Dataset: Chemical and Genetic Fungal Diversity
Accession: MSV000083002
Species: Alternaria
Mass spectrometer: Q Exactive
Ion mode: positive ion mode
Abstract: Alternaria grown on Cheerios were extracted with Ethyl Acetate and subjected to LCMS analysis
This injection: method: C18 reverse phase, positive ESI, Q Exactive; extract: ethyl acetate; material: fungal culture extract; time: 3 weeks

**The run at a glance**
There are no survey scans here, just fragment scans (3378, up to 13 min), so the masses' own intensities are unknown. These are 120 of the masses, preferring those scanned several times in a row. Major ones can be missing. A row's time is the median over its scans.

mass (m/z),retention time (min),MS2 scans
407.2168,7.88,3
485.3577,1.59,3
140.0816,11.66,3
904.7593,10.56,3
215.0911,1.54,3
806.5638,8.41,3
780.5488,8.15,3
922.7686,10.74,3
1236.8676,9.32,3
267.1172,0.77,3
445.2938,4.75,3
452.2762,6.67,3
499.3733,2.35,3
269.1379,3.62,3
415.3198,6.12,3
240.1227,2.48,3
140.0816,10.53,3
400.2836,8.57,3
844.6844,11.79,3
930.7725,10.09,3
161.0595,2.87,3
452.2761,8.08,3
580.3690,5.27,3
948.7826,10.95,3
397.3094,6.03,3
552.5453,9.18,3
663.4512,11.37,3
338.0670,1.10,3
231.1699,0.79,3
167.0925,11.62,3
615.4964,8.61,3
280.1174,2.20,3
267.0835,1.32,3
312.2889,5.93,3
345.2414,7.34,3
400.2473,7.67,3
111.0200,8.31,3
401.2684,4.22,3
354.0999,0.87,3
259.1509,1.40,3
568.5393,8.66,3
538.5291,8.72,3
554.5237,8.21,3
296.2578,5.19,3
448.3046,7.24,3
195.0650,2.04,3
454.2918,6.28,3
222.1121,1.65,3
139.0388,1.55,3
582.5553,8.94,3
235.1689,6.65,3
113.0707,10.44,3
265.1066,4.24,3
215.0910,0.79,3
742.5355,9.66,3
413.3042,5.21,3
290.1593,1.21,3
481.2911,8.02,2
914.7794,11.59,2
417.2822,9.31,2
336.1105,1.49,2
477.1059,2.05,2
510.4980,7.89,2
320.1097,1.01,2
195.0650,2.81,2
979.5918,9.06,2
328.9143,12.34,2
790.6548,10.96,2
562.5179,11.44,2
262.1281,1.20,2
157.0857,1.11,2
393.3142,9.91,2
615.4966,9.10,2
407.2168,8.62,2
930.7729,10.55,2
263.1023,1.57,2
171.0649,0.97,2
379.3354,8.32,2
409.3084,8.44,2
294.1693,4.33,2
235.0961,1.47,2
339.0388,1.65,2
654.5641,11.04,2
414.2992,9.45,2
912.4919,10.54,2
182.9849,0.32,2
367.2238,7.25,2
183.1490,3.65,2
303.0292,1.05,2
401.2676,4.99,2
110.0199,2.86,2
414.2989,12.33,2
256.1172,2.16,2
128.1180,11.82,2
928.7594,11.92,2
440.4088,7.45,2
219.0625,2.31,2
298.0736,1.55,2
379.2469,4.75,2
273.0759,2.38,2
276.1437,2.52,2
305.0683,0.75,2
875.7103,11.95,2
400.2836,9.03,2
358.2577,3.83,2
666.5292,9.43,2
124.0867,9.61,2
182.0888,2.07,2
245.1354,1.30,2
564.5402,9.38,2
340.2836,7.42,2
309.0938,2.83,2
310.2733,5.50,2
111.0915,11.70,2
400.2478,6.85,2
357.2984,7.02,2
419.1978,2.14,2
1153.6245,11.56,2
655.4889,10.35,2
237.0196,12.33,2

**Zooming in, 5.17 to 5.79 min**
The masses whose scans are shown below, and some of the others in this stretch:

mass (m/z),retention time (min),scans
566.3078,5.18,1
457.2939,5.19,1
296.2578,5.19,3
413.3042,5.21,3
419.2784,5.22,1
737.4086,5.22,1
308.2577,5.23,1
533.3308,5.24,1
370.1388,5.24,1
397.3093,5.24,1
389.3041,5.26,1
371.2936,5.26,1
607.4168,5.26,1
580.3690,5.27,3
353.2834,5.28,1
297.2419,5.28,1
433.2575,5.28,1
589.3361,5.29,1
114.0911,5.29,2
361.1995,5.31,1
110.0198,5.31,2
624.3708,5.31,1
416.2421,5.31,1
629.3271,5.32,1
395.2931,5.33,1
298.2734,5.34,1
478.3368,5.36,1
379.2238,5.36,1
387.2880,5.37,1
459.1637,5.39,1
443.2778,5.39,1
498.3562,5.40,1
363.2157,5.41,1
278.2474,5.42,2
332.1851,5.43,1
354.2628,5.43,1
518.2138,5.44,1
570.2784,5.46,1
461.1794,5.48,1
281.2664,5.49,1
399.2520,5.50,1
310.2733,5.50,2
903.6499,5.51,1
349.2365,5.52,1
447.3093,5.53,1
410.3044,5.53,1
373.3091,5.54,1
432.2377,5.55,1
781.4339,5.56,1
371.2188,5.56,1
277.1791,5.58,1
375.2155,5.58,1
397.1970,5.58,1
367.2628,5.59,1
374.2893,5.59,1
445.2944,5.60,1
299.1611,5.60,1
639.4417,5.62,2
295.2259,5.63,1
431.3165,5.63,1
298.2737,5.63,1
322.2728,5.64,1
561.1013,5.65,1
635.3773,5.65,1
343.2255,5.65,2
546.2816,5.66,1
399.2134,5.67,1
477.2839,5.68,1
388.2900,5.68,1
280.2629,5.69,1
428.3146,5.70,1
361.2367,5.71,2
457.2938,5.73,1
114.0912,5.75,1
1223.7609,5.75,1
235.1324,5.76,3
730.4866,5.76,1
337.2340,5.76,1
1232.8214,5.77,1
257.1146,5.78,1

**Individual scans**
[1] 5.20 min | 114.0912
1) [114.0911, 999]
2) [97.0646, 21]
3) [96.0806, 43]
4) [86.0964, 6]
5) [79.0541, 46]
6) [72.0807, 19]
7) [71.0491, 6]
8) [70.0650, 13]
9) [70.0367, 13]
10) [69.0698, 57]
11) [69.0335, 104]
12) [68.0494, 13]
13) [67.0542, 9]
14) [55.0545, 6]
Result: The ion is C6H12NO+.
Annotated peaks: 55.0545 C4H7+; 67.0542 C5H7+; 68.0494 C4H6N+; 69.0335 C4H5O+; 69.0698 C5H9+; 70.0650 C4H8N+; 71.0491 C4H7O+; 72.0807 C4H10N+; 79.0541 C6H7+; 86.0964 C5H12N+; 96.0806 C6H10N+; 97.0646 C6H9O+; 114.0911 C6H12NO+ precursor

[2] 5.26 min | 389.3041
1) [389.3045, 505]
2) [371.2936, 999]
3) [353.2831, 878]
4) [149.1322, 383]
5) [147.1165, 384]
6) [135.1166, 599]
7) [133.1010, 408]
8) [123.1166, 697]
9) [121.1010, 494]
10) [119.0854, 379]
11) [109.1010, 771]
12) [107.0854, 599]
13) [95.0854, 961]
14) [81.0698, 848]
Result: The ion is C25H41O3+.
Annotated peaks: 81.0698 C6H9+; 95.0854 C7H11+; 107.0854 C8H11+; 109.1010 C8H13+; 119.0854 C9H11+; 123.1166 C9H15+; 133.1010 C10H13+; 135.1166 C10H15+; 147.1165 C11H15+; 149.1322 C11H17+; 353.2831 C25H37O+; 371.2936 C25H39O2+; 389.3045 C25H41O3+ precursor

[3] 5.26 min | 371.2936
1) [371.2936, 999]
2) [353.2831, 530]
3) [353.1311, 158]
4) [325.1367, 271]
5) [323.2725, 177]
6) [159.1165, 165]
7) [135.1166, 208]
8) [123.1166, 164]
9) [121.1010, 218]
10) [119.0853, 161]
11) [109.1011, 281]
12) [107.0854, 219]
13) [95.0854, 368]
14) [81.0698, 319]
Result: The ion is C25H39O2+.
Annotated peaks: 81.0698 C6H9+; 95.0854 C7H11+; 107.0854 C8H11+; 109.1011 C8H13+; 119.0853 C9H11+; 123.1166 C9H15+; 135.1166 C10H15+; 159.1165 C12H15+; 323.2725 C24H35+; 353.2831 C25H37O+; 371.2936 C25H39O2+ precursor

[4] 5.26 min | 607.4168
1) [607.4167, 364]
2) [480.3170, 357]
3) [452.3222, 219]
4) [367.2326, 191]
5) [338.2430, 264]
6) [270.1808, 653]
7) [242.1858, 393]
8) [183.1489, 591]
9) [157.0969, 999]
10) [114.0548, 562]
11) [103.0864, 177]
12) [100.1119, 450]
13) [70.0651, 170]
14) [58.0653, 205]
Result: Likely formula C31H54N6O6 ([M+H]+, ion C31H55N6O6+).
Annotated peaks: 58.0653 C3H8N+; 70.0651 C4H8N+; 100.1119 C6H14N+; 103.0864 C4H11N2O+; 114.0548 C5H8NO2+; 157.0969 C7H13N2O2+; 183.1489 C10H19N2O+; 242.1858 C12H24N3O2+; 270.1808 C13H24N3O3+; 338.2430 C18H32N3O3+; 367.2326 C18H31N4O4+; 452.3222 C23H42N5O4+; 480.3170 C24H42N5O5+; 607.4167 C31H55N6O6+ precursor

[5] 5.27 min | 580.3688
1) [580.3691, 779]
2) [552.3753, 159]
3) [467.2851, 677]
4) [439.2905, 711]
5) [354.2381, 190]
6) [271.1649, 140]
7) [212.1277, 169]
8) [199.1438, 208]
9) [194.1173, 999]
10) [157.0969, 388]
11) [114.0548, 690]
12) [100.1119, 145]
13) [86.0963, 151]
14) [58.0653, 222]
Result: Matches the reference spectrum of destruxin B2. Formula C29H49N5O7, ion [M+H]+, structure CC(C)CC1OC(=O)CCNC(=O)C(C)N(C)C(=O)C(C(C)C)N(C)C(=O)C(C(C)C)NC(=O)C2CCCN2C1=O.
Annotated peaks: 58.0653 C3H8N+; 86.0963 C5H12N+; 114.0548 C5H8NO2+; 157.0969 C7H13N2O2+; 194.1173 C11H16NO2+; 199.1438 C10H19N2O2+; 212.1277 C11H18NO3+; 271.1649 C13H23N2O4+; 354.2381 C18H32N3O4+; 439.2905 C22H39N4O5+; 467.2851 C23H39N4O6+; 580.3691 C29H50N5O7+ precursor

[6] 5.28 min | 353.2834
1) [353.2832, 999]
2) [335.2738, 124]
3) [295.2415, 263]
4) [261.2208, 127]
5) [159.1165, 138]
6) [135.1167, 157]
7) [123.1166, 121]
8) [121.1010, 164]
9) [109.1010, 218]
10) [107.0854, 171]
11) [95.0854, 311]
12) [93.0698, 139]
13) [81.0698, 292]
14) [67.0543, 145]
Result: The ion is C25H37O+. This ion alone may not settle the call.
Annotated peaks: 67.0543 C5H7+; 81.0698 C6H9+; 93.0698 C7H9+; 95.0854 C7H11+; 107.0854 C8H11+; 109.1010 C8H13+; 123.1166 C9H15+; 135.1167 C10H15+; 159.1165 C12H15+; 261.2208 C18H29O+; 295.2415 C22H31+; 335.2738 C25H35+; 353.2832 C25H37O+ precursor

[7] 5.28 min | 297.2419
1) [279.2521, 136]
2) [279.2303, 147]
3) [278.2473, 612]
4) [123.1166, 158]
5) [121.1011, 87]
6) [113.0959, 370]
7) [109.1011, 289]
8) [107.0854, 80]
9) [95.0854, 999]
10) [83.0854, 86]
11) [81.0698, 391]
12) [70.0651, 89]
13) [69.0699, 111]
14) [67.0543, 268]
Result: The ion is C18H33O3+.
Annotated peaks: 67.0543 C5H7+; 69.0699 C5H9+; 81.0698 C6H9+; 83.0854 C6H11+; 95.0854 C7H11+; 107.0854 C8H11+; 109.1011 C8H13+; 113.0959 C7H13O+; 123.1166 C9H15+

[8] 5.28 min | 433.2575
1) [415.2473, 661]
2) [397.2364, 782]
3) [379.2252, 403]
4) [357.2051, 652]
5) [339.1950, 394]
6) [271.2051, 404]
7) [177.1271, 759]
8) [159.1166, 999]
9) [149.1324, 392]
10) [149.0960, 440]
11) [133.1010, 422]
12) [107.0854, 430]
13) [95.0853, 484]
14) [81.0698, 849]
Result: Level 4: C25H37O6+.
Annotated peaks: 81.0698 C6H9+; 95.0853 C7H11+; 107.0854 C8H11+; 133.1010 C10H13+; 149.0960 C10H13O+; 149.1324 C11H17+; 159.1166 C12H15+; 177.1271 C12H17O+; 271.2051 C19H27O+; 339.1950 C22H27O3+; 357.2051 C22H29O4+; 379.2252 C25H31O3+; 397.2364 C25H33O4+; 415.2473 C25H35O5+

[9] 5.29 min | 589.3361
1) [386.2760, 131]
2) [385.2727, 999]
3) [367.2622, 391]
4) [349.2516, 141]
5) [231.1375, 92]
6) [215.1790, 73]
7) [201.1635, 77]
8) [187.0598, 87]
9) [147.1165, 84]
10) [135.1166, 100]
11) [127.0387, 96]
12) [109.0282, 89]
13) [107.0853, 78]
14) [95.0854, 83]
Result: Likely formula C33H48O9 ([M+H]+, ion C33H49O9+).
Annotated peaks: 95.0854 C7H11+; 107.0853 C8H11+; 109.0282 C6H5O2+; 127.0387 C6H7O3+; 135.1166 C10H15+; 147.1165 C11H15+; 187.0598 C8H11O5+; 201.1635 C15H21+; 215.1790 C16H23+; 231.1375 C15H19O2+; 349.2516 C25H33O+; 367.2622 C25H35O2+; 385.2727 C25H37O3+

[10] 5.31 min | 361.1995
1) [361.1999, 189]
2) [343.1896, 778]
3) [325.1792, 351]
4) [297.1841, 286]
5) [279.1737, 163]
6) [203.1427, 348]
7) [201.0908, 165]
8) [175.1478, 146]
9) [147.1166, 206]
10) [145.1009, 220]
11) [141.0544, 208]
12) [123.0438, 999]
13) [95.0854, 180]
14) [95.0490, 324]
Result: The ion is C21H29O5+. Likely class: Prenol lipids.
Annotated peaks: 95.0490 C6H7O+; 95.0854 C7H11+; 123.0438 C7H7O2+; 141.0544 C7H9O3+; 145.1009 C11H13+; 147.1166 C11H15+; 175.1478 C13H19+; 201.0908 C13H13O2+; 203.1427 C14H19O+; 279.1737 C20H23O+; 297.1841 C20H25O2+; 325.1792 C21H25O3+; 343.1896 C21H27O4+; 361.1999 C21H29O5+ precursor

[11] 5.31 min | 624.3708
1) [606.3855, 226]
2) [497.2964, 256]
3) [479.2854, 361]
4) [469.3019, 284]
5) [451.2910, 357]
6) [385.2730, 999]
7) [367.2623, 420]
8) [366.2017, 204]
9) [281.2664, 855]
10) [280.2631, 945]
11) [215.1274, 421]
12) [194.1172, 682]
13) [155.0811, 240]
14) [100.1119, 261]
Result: By mass alone: 155.0811 C7H11N2O2+, 100.1119 C6H14N+.

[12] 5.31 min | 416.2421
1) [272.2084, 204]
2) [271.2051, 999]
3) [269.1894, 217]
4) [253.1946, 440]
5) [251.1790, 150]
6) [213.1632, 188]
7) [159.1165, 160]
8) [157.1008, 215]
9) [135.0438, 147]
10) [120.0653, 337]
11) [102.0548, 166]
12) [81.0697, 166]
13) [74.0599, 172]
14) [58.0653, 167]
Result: The ion is C24H34NO5+.
Annotated peaks: 58.0653 C3H8N+; 74.0599 C3H8NO+; 81.0697 C6H9+; 102.0548 C4H8NO2+; 120.0653 C4H10NO3+; 135.0438 C8H7O2+; 157.1008 C12H13+; 159.1165 C12H15+; 213.1632 C16H21+; 251.1790 C19H23+; 253.1946 C19H25+; 269.1894 C19H25O+; 271.2051 C19H27O+

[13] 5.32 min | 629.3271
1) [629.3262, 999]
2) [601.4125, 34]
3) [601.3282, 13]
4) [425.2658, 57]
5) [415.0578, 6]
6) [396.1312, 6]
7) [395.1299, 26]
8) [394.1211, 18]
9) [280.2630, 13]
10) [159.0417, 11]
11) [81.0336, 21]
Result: Ion formula probably C33H50NaO10+.
Annotated peaks: 81.0336 C5H5O+; 159.0417 C8H8NaO2+; 395.1299 C17H24NaO9+; 425.2658 C25H38NaO4+; 629.3262 C33H50NaO10+ precursor

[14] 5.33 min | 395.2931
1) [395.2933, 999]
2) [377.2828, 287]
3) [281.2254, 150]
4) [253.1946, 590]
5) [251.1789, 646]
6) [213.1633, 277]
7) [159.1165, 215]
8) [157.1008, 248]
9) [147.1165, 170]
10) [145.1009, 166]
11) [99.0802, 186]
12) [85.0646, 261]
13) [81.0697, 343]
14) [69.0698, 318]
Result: The ion is C27H39O2+.
Annotated peaks: 69.0698 C5H9+; 81.0697 C6H9+; 85.0646 C5H9O+; 99.0802 C6H11O+; 145.1009 C11H13+; 147.1165 C11H15+; 157.1008 C12H13+; 159.1165 C12H15+; 213.1633 C16H21+; 251.1789 C19H23+; 253.1946 C19H25+; 281.2254 C21H29+; 377.2828 C27H37O+; 395.2933 C27H39O2+ precursor

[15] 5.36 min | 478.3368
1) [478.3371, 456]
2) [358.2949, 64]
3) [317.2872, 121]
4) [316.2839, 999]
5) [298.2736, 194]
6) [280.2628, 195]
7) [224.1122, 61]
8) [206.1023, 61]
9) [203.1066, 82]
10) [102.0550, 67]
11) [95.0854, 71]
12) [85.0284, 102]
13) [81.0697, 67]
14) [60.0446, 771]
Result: The ion is C24H48NO8+. Likely class: Sphingolipids.
Annotated peaks: 60.0446 C2H6NO+; 81.0697 C6H9+; 85.0284 C4H5O2+; 95.0854 C7H11+; 102.0550 C4H8NO2+; 203.1066 C13H15O2+; 206.1023 C8H16NO5+; 224.1122 C8H18NO6+; 280.2628 C18H34NO+; 298.2736 C18H36NO2+; 316.2839 C18H38NO3+; 358.2949 C20H40NO4+; 478.3371 C24H48NO8+ precursor

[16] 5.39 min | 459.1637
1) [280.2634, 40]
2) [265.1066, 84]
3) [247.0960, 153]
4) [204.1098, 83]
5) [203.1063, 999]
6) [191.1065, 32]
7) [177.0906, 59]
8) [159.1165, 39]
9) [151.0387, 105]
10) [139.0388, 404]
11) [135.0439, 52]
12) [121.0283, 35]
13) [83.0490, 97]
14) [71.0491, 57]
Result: Tentative formulas, best first: C24H27O9+, score 0.90. Assuming C24H27O9+: fragments: 265.1066 C14H17O5+, 247.0960 C14H15O4+, 203.1063 C13H15O2+, 177.0906 C11H13O2+, 151.0387 C8H7O3+, 139.0388 C7H7O3+, 135.0439 C8H7O2+, 83.0490 C5H7O+, 71.0491 C4H7O+.

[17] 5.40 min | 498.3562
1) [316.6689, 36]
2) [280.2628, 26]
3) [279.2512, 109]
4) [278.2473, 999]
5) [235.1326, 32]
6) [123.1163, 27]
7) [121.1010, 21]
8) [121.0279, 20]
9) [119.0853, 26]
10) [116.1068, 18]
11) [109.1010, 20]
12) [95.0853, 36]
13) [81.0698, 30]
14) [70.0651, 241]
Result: Ion formula probably C31H48NO4+.
Annotated peaks: 70.0651 C4H8N+; 278.2473 C18H32NO+

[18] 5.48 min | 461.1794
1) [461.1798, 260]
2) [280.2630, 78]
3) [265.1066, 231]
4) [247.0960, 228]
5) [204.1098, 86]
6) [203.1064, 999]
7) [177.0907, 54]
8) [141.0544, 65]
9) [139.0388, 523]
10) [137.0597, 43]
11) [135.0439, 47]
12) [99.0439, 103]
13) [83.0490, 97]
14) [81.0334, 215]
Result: Ion formula probably C24H29O9+.
Annotated peaks: 81.0334 C5H5O+; 83.0490 C5H7O+; 99.0439 C5H7O2+; 135.0439 C8H7O2+; 137.0597 C8H9O2+; 139.0388 C7H7O3+; 141.0544 C7H9O3+; 177.0907 C11H13O2+; 203.1064 C13H15O2+; 247.0960 C14H15O4+; 265.1066 C14H17O5+; 461.1798 C24H29O9+ precursor

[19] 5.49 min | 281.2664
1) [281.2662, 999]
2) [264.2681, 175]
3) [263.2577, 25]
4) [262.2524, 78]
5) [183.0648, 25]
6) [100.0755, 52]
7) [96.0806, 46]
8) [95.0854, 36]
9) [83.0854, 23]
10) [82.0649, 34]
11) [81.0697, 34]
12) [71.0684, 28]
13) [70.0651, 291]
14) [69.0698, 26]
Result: Ion formula probably C18H34NO+. The selected precursor is its M+1 isotope peak.

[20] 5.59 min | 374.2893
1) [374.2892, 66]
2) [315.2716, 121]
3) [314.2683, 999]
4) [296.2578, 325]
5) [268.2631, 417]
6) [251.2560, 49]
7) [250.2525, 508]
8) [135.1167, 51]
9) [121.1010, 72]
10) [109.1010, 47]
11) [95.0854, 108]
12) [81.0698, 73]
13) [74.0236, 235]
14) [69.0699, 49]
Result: Likely formula C20H39NO5 ([M+H]+, ion C20H40NO5+). Likely class: Carboxylic acids and derivatives.
Annotated peaks: 69.0699 C5H9+; 74.0236 C2H4NO2+; 81.0698 C6H9+; 95.0854 C7H11+; 109.1010 C8H13+; 135.1167 C10H15+; 250.2525 C17H32N+; 268.2631 C17H34NO+; 296.2578 C18H34NO2+; 314.2683 C18H36NO3+; 374.2892 C20H40NO5+ precursor
Candidates for C20H39NO5 [M+H]+, with the chance of each: CCCCCCCCCCCCCC(CC(O)C(N)C(=O)O)OC(C)=O (in silico): 12%; something else: 88%

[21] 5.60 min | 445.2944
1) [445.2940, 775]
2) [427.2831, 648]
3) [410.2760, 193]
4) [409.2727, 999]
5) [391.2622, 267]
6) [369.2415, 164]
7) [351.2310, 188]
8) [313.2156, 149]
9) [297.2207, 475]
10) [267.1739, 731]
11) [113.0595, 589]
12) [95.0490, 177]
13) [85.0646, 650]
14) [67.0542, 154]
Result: The ion is C27H41O5+.
Annotated peaks: 67.0542 C5H7+; 85.0646 C5H9O+; 95.0490 C6H7O+; 113.0595 C6H9O2+; 267.1739 C19H23O+; 297.2207 C21H29O+; 313.2156 C21H29O2+; 351.2310 C24H31O2+; 369.2415 C24H33O3+; 391.2622 C27H35O2+; 409.2727 C27H37O3+; 427.2831 C27H39O4+; 445.2940 C27H41O5+ precursor

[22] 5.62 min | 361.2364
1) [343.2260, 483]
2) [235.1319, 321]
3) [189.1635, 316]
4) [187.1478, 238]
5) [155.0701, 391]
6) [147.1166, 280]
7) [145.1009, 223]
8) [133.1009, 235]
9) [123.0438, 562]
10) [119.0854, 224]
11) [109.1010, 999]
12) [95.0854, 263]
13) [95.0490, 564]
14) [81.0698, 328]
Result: The ion is C22H33O4+. Likely class: Prenol lipids.
Annotated peaks: 81.0698 C6H9+; 95.0490 C6H7O+; 95.0854 C7H11+; 109.1010 C8H13+; 119.0854 C9H11+; 123.0438 C7H7O2+; 133.1009 C10H13+; 145.1009 C11H13+; 147.1166 C11H15+; 155.0701 C8H11O3+; 187.1478 C14H19+; 189.1635 C14H21+; 235.1319 C14H19O3+; 343.2260 C22H31O3+

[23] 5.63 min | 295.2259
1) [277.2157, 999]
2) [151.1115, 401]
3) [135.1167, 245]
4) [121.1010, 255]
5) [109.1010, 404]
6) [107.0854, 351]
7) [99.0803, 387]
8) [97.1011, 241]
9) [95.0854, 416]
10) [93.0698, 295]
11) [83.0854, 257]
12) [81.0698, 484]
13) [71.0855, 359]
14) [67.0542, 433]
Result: The ion is C18H31O3+.
Annotated peaks: 67.0542 C5H7+; 71.0855 C5H11+; 81.0698 C6H9+; 83.0854 C6H11+; 93.0698 C7H9+; 95.0854 C7H11+; 97.1011 C7H13+; 99.0803 C6H11O+; 107.0854 C8H11+; 109.1010 C8H13+; 135.1167 C10H15+; 151.1115 C10H15O+; 277.2157 C18H29O2+

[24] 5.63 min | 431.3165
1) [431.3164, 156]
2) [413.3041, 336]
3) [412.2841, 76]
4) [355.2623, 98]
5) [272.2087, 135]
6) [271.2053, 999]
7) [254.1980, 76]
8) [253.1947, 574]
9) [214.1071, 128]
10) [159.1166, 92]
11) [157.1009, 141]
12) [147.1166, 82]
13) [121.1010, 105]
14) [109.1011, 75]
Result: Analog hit: diosgenin | CC1CCC2(OC1)OC1CC3C4CC=C5CC(O)CCC5(C)C4CCC3(C)C1C2C | [M+H]+ | delta +15.9949 | +O. (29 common, 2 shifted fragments) Formula C27H42O4, [M+H]+. Treat the relationship as a lead only.
Annotated peaks: 109.1011 C8H13+; 147.1166 C11H15+; 157.1009 C12H13+; 159.1166 C12H15+; 253.1947 C19H25+; 271.2053 C19H27O+; 431.3164 C27H43O4+ precursor

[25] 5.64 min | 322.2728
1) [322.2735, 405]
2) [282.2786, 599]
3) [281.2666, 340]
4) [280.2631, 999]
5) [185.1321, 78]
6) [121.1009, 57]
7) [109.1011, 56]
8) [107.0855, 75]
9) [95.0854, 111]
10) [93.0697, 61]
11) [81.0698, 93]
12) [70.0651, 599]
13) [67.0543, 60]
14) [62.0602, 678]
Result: Lipid: NAE 18:3 (C20H35NO2, [M+H]+).
Annotated peaks: 62.0602 C2H8NO+; 67.0543 C5H7+; 70.0651 C4H8N+; 81.0698 C6H9+; 93.0697 C7H9+; 95.0854 C7H11+; 107.0855 C8H11+; 109.1011 C8H13+; 280.2631 C18H34NO+; 322.2735 C20H36NO2+ precursor

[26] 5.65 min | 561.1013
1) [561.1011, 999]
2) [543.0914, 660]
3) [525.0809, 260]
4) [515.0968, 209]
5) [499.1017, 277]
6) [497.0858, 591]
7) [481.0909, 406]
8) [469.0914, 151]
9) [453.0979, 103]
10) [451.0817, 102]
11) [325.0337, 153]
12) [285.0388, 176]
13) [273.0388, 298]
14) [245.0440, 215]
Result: Likely formula C29H20O12 ([M+H]+, ion C29H21O12+).
Annotated peaks: 245.0440 C13H9O5+; 273.0388 C14H9O6+; 285.0388 C15H9O6+; 325.0337 C17H9O7+; 451.0817 C27H15O7+; 469.0914 C27H17O8+; 481.0909 C28H17O8+; 497.0858 C28H17O9+; 499.1017 C28H19O9+; 515.0968 C28H19O10+; 525.0809 C29H17O10+; 543.0914 C29H19O11+; 561.1011 C29H21O12+ precursor
Candidates for C29H20O12 [M+H]+, with the chance of each: Alternarlactone B, COc1cc(O)c2c(c1)C1=CC(=O)C3(O)Oc4c(O)cc5oc(=O)c6c(O)cc(OC)cc6c5c4C3C1(C)OC2=O: 13%; Verrulactone E, COc1cc(O)c2c(c1)C1=CC(=O)C3(O)c4c(OC)cc(O)c5c(=O)oc6cc(O)c(O)c(c6c45)C3C1(C)OC2=O: 10%; something else: 77%

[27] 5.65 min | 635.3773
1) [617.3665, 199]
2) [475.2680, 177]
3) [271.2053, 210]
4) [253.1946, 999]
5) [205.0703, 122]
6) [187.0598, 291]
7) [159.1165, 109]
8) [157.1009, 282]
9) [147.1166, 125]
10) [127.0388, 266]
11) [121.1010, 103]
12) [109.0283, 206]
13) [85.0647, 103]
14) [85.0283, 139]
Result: Likely formula C35H54O10 ([M+H]+, ion C35H55O10+). Likely class: Steroids and steroid derivatives.
Annotated peaks: 85.0283 C4H5O2+; 85.0647 C5H9O+; 109.0283 C6H5O2+; 127.0388 C6H7O3+; 147.1166 C11H15+; 157.1009 C12H13+; 159.1165 C12H15+; 187.0598 C8H11O5+; 205.0703 C8H13O6+; 253.1946 C19H25+; 271.2053 C19H27O+; 475.2680 C27H39O7+; 617.3665 C35H53O9+

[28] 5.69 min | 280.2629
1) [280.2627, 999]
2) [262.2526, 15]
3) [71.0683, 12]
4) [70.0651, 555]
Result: The ion is C18H34NO+.
Annotated peaks: 70.0651 C4H8N+; 280.2627 C18H34NO+ precursor

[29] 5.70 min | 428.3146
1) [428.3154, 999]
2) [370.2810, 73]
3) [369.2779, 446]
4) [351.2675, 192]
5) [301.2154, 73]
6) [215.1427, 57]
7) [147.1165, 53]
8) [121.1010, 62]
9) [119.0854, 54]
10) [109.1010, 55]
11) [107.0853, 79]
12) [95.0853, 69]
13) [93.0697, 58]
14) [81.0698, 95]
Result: The ion is C27H42NO3+.
Annotated peaks: 81.0698 C6H9+; 93.0697 C7H9+; 95.0853 C7H11+; 107.0853 C8H11+; 109.1010 C8H13+; 119.0854 C9H11+; 147.1165 C11H15+; 215.1427 C15H19O+; 301.2154 C20H29O2+; 351.2675 C25H35O+; 369.2779 C25H37O2+; 428.3154 C27H42NO3+ precursor

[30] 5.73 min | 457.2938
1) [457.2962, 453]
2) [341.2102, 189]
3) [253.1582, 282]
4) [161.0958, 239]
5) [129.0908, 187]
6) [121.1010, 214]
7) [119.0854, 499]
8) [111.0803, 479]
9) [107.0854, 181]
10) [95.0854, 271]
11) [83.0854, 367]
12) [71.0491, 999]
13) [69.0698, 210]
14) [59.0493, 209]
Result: The ion is C28H41O5+.
Annotated peaks: 59.0493 C3H7O+; 69.0698 C5H9+; 71.0491 C4H7O+; 83.0854 C6H11+; 95.0854 C7H11+; 107.0854 C8H11+; 111.0803 C7H11O+; 119.0854 C9H11+; 129.0908 C7H13O2+; 161.0958 C11H13O+; 253.1582 C18H21O+; 341.2102 C22H29O3+; 457.2962 C28H41O5+ precursor

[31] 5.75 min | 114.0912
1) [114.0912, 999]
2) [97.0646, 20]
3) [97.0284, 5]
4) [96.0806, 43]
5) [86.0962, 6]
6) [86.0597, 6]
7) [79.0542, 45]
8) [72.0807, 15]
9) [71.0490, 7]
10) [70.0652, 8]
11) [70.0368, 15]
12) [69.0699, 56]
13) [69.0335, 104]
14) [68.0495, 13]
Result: The ion is C6H12NO+.
Annotated peaks: 68.0495 C4H6N+; 69.0335 C4H5O+; 69.0699 C5H9+; 70.0652 C4H8N+; 71.0490 C4H7O+; 72.0807 C4H10N+; 79.0542 C6H7+; 86.0597 C4H8NO+; 86.0962 C5H12N+; 96.0806 C6H10N+; 97.0646 C6H9O+; 114.0912 C6H12NO+ precursor

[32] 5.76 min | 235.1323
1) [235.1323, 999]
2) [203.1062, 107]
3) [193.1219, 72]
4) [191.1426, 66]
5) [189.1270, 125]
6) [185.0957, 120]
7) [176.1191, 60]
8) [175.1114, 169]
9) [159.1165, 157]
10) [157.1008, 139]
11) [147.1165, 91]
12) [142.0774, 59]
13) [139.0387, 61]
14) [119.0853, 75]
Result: The ion is C14H19O3+. Likely class: Pyrans.
Annotated peaks: 119.0853 C9H11+; 139.0387 C7H7O3+; 142.0774 C11H10+•; 147.1165 C11H15+; 157.1008 C12H13+; 159.1165 C12H15+; 175.1114 C12H15O+; 176.1191 C12H16O+•; 185.0957 C13H13O+; 189.1270 C13H17O+; 191.1426 C13H19O+; 193.1219 C12H17O2+; 203.1062 C13H15O2+; 235.1323 C14H19O3+ precursor

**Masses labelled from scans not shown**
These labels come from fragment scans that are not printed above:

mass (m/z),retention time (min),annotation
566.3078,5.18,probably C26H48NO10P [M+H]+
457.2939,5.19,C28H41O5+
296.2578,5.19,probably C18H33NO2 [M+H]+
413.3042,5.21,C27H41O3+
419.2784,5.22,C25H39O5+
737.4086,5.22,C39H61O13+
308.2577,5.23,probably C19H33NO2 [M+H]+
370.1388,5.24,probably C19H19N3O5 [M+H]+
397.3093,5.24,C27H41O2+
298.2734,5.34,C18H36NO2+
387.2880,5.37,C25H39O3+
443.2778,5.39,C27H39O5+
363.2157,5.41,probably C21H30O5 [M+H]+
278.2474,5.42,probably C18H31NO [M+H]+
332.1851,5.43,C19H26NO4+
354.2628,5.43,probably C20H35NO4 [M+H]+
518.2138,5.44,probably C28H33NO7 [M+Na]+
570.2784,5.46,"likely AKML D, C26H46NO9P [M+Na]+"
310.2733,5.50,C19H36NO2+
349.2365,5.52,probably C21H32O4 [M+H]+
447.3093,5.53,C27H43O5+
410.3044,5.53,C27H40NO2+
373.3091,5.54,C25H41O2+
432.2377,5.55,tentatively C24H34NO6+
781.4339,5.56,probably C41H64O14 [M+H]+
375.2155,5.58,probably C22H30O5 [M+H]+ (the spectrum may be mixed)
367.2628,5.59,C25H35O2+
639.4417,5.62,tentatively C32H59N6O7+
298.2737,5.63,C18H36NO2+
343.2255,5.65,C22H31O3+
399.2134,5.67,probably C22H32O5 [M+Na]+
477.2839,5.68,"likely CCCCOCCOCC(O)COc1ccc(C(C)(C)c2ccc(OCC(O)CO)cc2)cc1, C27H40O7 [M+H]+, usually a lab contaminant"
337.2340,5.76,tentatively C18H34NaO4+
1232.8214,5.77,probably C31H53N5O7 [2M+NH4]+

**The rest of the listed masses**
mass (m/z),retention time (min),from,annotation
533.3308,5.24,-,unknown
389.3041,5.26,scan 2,C25H41O3+
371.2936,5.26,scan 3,C25H39O2+
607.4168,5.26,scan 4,probably C31H54N6O6 [M+H]+
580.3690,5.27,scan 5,"putatively destruxin B2, C29H49N5O7 [M+H]+"
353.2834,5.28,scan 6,probably C25H37O+
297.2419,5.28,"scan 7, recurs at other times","C18H33O3+ (perhaps background, or a peak's tail)"
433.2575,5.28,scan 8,C25H37O6+
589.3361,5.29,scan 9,probably C33H48O9 [M+H]+
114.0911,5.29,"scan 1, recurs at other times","C6H12NO+ (perhaps background, or a peak's tail)"
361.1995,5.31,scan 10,C21H29O5+
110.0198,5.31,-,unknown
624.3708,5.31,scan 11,unknown
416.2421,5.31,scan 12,C24H34NO5+
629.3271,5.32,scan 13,tentatively C33H50NaO10+
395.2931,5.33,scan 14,C27H39O2+
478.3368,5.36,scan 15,C24H48NO8+
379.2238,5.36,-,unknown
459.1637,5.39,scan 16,unknown
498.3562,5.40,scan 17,tentatively C31H48NO4+
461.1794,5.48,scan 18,tentatively C24H29O9+
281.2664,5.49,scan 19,perhaps an isotope peak of C18H34NO+
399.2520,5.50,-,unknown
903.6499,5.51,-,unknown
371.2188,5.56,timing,probably [M+Na]+ of the molecule that gives 349.2365 (C21H32O4)
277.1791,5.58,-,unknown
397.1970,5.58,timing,probably [M+Na]+ of the molecule that gives 375.2155 (C22H30O5)
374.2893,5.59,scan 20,probably C20H39NO5 [M+H]+
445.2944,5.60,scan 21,C27H41O5+
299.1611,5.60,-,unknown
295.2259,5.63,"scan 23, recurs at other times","C18H31O3+ (perhaps background, or a peak's tail)"
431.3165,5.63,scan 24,probably C27H42O4 [M+H]+
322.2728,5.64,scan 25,"NAE 18:3, C20H35NO2 [M+H]+"
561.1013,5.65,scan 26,probably C29H20O12 [M+H]+
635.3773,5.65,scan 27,probably C35H54O10 [M+H]+
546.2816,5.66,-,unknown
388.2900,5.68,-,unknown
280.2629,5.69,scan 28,C18H34NO+
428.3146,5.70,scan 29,C27H42NO3+
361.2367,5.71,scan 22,C22H33O4+
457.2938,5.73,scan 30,C28H41O5+
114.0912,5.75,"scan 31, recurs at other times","C6H12NO+ (perhaps background, or a peak's tail)"
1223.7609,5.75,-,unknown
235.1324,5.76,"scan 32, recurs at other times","C14H19O3+ (perhaps background, or a peak's tail)"
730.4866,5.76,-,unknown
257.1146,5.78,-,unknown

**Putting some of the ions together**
- At 5.52 min, 2 masses probably come from one molecule, C21H32O4: 349.2365 [M+H]+ and 371.2188 [M+Na]+.
- At 5.58 min, 2 masses probably come from one molecule, C22H30O5: 375.2155 [M+H]+ and 397.1970 [M+Na]+.